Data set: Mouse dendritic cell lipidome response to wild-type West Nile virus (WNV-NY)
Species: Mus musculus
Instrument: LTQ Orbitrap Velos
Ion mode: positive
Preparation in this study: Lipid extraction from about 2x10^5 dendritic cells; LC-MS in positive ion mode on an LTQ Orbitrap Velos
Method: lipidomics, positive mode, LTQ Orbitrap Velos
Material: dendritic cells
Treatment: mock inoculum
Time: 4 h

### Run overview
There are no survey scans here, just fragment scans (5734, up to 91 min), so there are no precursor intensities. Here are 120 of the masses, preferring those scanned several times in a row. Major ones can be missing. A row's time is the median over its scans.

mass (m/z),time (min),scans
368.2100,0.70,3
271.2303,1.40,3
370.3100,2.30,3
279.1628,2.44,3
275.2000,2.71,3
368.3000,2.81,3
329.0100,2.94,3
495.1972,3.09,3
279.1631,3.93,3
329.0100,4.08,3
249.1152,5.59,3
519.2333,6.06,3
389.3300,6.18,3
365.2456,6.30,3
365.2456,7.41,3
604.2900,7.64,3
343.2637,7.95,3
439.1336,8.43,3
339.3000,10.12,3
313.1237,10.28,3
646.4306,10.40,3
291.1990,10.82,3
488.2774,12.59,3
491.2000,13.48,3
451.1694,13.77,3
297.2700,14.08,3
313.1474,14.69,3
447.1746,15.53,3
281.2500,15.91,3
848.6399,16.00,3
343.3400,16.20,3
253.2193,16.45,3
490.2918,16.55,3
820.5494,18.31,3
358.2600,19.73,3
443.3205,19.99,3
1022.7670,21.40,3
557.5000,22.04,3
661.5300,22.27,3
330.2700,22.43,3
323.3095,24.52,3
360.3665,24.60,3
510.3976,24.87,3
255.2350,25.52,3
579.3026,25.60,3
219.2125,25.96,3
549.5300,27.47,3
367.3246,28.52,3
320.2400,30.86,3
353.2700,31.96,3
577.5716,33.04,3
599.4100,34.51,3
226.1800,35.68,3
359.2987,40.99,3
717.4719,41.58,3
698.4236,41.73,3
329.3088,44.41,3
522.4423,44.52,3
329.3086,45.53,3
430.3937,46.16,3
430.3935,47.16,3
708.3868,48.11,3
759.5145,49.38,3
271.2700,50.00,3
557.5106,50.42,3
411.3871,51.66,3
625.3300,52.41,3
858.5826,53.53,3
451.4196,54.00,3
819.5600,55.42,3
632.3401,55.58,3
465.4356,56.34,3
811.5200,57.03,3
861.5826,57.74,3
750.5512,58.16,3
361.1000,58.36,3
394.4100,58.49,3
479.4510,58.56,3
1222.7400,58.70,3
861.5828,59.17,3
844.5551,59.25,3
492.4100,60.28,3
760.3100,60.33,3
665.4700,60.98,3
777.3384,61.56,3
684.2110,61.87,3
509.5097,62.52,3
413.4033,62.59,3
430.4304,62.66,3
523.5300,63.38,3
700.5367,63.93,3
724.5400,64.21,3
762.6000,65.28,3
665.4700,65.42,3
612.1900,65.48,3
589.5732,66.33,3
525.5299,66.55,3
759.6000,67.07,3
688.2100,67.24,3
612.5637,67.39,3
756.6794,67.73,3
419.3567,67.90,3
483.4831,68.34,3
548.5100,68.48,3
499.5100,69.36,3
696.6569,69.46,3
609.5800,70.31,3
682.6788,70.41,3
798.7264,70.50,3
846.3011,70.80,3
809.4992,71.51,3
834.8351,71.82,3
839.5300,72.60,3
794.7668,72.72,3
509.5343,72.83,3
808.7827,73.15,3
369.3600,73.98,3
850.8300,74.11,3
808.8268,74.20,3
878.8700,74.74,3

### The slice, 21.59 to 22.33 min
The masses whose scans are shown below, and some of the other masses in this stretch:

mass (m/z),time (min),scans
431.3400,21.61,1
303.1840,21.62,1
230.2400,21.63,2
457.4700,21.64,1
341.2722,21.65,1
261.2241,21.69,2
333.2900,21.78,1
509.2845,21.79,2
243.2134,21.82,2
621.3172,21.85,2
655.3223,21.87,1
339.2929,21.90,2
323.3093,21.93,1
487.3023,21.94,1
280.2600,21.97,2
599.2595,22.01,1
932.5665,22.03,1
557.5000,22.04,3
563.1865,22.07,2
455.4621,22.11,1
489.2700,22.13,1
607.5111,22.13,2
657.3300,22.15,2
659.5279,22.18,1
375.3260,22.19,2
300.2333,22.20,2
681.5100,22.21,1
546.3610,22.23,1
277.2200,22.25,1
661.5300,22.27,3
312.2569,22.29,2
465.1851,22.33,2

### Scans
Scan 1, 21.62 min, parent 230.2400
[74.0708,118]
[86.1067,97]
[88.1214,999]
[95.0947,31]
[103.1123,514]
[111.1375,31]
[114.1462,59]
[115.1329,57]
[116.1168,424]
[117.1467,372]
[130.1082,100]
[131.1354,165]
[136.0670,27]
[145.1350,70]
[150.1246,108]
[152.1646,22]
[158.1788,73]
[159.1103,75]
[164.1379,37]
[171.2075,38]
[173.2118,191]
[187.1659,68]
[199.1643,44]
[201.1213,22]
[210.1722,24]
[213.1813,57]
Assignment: Unknown.

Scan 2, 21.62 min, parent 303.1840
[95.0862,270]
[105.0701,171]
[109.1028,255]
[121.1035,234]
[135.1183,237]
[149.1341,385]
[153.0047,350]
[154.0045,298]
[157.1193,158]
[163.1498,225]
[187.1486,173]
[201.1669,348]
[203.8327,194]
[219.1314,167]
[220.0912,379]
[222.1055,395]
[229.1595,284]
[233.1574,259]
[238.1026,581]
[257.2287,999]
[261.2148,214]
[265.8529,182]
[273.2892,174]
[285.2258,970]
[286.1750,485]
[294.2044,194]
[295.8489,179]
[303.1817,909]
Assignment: Small ions: 163.1498 C12H19+, 149.1341 C11H17+, 135.1183 C10H15+, 121.1035 C9H13+, 109.1028 C8H13+, 95.0862 C7H11+.

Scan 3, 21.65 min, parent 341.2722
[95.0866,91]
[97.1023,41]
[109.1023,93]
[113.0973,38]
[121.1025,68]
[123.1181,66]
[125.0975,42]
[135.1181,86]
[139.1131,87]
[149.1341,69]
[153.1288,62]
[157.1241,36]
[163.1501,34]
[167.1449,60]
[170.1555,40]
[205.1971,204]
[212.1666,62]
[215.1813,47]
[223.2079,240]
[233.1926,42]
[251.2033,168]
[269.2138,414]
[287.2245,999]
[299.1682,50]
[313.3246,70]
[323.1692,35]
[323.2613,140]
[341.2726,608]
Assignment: Ion C20H37O4+; neutral C20H36O4, RDBE 3; structure open.
Fragment ions: m/z 95.0866 C7H11+ | m/z 97.1023 C7H13+ | m/z 109.1023 C8H13+ | m/z 121.1025 C9H13+ | m/z 123.1181 C9H15+ | m/z 125.0975 C8H13O+ | m/z 135.1181 C10H15+ | m/z 139.1131 C9H15O+ | m/z 149.1341 C11H17+ | m/z 153.1288 C10H17O+ | m/z 167.1449 C11H19O+ | m/z 205.1971 C15H25+ | m/z 223.2079 C15H27O+ | m/z 251.2033 C16H27O2+ loss of C4H10O2 | m/z 269.2138 C16H29O3+ loss of C4H8O | m/z 287.2245 C16H31O4+ loss of C4H6 | m/z 323.2613 C20H35O3+ loss of H2O | m/z 341.2726 C20H37O4+ (precursor)

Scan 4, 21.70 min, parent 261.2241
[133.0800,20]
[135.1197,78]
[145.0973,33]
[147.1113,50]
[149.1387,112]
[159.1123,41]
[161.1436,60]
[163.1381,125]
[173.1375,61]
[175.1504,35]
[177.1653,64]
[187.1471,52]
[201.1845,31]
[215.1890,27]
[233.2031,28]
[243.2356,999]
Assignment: Ion formula C18H29O+; adduct and structure open. This scan alone may not settle the call. Some main peaks are unassigned, so the spectrum may be mixed.

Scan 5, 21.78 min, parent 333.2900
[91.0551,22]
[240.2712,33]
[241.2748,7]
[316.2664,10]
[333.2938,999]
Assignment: Ion formula C21H37N2O+; adduct and structure open. Estimated probability 0.98.
Fragment ions: m/z 91.0551 C7H7+ | m/z 240.2712 C16H34N+ loss of C5H3NO | m/z 316.2664 C21H34NO+ loss of NH3 | m/z 333.2938 C21H37N2O+ (precursor)

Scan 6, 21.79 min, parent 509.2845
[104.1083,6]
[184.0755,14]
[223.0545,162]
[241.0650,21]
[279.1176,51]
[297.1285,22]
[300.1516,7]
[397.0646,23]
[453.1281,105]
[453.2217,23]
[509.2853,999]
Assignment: Likely formula C29H43O4P ([M+Na]+, ion C29H43NaO4P+). This ion alone may not settle the call. Estimated probability 0.82.
Fragment ions: m/z 297.1285 C15H22O4P+ | m/z 453.2217 C25H35NaO4P+ loss of C4H8 | m/z 509.2853 C29H43NaO4P+ (precursor)

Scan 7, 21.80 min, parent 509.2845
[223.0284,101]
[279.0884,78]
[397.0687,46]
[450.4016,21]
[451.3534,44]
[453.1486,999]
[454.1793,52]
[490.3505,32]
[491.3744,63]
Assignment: Ion formula C29H43NaO4P+; adduct and structure open. This ion alone may not settle the call. Some main peaks are unassigned, so the spectrum may be mixed.

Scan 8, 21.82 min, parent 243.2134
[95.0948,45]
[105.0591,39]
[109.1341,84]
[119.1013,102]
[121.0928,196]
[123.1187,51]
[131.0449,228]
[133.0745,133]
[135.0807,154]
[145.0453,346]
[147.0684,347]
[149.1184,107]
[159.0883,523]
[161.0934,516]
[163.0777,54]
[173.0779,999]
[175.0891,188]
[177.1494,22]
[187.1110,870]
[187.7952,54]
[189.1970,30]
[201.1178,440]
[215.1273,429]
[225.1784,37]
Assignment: Small ions: 123.1187 C9H15+.

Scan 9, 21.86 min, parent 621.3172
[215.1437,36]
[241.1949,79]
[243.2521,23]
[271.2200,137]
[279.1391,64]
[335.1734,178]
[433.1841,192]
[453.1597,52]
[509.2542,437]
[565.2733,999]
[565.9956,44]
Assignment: Ion formula C33H51O7P2+; adduct and structure open. This scan alone may not settle the call. Some main peaks are unassigned, so the spectrum may be mixed.

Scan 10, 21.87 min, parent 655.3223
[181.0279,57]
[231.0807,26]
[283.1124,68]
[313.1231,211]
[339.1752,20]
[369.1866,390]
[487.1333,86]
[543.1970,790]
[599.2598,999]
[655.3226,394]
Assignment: Mass differences fit C4H8 to 599.2598. Formula candidates: C40H44N2NaO5+ 0.17.

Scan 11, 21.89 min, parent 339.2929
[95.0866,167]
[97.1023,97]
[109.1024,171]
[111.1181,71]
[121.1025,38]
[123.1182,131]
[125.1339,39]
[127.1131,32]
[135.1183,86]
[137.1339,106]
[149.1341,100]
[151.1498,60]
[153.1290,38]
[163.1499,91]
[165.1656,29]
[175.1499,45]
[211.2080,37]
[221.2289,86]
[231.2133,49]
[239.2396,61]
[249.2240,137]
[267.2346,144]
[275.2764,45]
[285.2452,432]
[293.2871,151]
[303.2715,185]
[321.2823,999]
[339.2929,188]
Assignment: Ion formula C21H39O3+; adduct and structure open. Estimated probability 0.98.
Fragment ions: m/z 95.0866 C7H11+ | m/z 97.1023 C7H13+ | m/z 109.1024 C8H13+ | m/z 111.1181 C8H15+ | m/z 123.1182 C9H15+ | m/z 135.1183 C10H15+ | m/z 137.1339 C10H17+ | m/z 149.1341 C11H17+ | m/z 151.1498 C11H19+ | m/z 163.1499 C12H19+ | m/z 175.1499 C13H19+ | m/z 221.2289 C16H29+ | m/z 239.2396 C16H31O+ | m/z 249.2240 C17H29O+ loss of C4H10O2 | m/z 267.2346 C17H31O2+ loss of C4H8O | m/z 275.2764 C20H35+ loss of CH2O2 + H2O | m/z 285.2452 C17H33O3+ loss of C4H6 | m/z 293.2871 C20H37O+ loss of CH2O2 | m/z 303.2715 C21H35O+ loss of 2 H2O | m/z 321.2823 C21H37O2+ loss of H2O | m/z 339.2929 C21H39O3+ (precursor)

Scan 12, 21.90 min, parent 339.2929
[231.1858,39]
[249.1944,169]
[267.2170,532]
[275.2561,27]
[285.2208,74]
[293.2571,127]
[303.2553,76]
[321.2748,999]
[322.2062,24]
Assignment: Ion formula C21H39O3+; adduct and structure open. This scan alone may not settle the call. Some main peaks are unassigned, so the spectrum may be mixed.

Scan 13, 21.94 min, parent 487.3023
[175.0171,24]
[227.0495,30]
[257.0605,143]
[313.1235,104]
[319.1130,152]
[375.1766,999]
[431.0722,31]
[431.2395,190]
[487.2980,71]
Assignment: Likely formula C29H43O4P ([M+H]+, ion C29H44O4P+). Estimated probability 0.90.
Structure candidates for C29H43O4P [M+H]+, most likely first: CC(C)(C)c1cc2c(c(C(C)(C)C)c1)OP(=O)(O)Oc1c(cc(C(C)(C)C)cc1C(C)(C)C)C2 53% | CC(C)(C)c1ccc2c(C(C)(C)C)c1Cc1c(C(C)(C)C)ccc(c1C(C)(C)C)OP(=O)(O)O2 4% | COP1(=O)Oc2c(cc(C(C)(C)C)cc2C(C)(C)C)-c2cc(C(C)(C)C)cc(C(C)(C)C)c2O1 4% | CC(C)(C)c1cc2c(c(C(C)(C)C)c1)Cc1c(cc(C(C)(C)C)cc1C(C)(C)C)OP(=O)(O)O2 4% | none of these 35%
Fragment ions: m/z 319.1130 C17H20O4P+ | m/z 375.1766 C21H28O4P+ | m/z 431.2395 C25H36O4P+ loss of C4H8 | m/z 487.2980 C29H44O4P+ (precursor)

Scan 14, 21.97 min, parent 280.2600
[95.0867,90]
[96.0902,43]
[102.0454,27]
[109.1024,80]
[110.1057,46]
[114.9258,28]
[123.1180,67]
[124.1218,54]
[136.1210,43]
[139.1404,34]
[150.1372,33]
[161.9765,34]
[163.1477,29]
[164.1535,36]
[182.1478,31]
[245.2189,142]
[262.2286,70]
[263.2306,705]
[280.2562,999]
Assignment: No confident match or formula.

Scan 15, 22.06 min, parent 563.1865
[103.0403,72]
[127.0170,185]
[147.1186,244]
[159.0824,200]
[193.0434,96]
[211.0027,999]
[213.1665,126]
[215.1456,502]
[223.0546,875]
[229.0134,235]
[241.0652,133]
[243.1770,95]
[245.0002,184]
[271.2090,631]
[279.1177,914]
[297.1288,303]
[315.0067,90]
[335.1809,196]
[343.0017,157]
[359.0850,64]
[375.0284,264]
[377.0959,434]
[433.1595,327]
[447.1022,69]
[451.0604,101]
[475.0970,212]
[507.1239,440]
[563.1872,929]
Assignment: Mass differences fit C4H8 to 507.1239. Small ions: 147.1186 C11H15+, 103.0403 C4H7O3+. Formula candidates: C24H37O11P2+ 0.23.

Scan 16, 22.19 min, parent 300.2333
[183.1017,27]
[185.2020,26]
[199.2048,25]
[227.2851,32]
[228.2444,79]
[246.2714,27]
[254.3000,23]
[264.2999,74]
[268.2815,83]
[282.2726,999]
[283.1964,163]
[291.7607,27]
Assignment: Ion formula C18H31NNaO+; adduct and structure open. This ion alone may not settle the call. Some main peaks are unassigned, so the spectrum may be mixed.

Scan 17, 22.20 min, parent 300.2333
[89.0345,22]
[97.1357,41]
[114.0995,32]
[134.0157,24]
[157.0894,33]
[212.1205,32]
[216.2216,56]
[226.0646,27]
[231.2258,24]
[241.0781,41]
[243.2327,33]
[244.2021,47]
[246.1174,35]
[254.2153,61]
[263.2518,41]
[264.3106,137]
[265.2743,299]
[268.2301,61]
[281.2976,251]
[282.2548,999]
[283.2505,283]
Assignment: Ion formula C18H31NNaO+; adduct and structure open. This ion alone may not settle the call. Some main peaks are unassigned, so the spectrum may be mixed.

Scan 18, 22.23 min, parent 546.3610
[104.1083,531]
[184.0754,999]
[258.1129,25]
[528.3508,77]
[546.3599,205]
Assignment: Fragments are those of a lysophosphatidylcholine. Mass fits LPC 20:3, C28H52NO7P, as [M+H]+.
Fragment ions: m/z 104.1083 C5H14NO+ | m/z 184.0754 C5H15NO4P+ | m/z 528.3508 C28H51NO6P+ loss of H2O | m/z 546.3599 C28H53NO7P+ (precursor)

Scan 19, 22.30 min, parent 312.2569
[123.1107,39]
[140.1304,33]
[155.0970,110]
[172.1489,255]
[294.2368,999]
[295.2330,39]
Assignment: Ion formula C18H34NO3+; adduct and structure open. This scan alone may not settle the call. Some main peaks are unassigned, so the spectrum may be mixed.

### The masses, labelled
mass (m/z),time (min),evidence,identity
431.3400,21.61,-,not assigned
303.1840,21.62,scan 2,not assigned
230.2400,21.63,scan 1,not assigned
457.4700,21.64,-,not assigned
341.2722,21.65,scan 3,C20H37O4+
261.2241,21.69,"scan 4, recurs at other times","probably C18H29O+ (the spectrum may be mixed) (perhaps background, or a peak's tail)"
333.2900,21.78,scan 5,C21H37N2O+
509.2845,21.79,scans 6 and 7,probably C29H43O4P [M+Na]+
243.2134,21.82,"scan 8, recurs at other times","not assigned (perhaps background, or a peak's tail)"
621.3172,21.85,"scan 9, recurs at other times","probably C33H51O7P2+ (the spectrum may be mixed) (perhaps background, or a peak's tail)"
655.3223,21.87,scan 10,not assigned
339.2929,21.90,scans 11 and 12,C21H39O3+
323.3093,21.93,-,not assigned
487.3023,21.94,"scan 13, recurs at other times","probably C29H43O4P [M+H]+ (perhaps background, or a peak's tail)"
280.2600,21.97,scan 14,not assigned
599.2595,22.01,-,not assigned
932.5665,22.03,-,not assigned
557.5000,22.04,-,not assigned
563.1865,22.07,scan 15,not assigned
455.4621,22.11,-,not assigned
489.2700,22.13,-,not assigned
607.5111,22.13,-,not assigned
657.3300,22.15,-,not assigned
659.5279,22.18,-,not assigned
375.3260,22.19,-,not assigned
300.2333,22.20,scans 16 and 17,probably C18H31NNaO+ (the spectrum may be mixed)
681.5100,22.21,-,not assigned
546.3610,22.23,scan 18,"LPC 20:3, C28H52NO7P [M+H]+"
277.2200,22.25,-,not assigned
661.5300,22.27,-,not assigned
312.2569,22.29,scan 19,probably C18H34NO3+ (the spectrum may be mixed)
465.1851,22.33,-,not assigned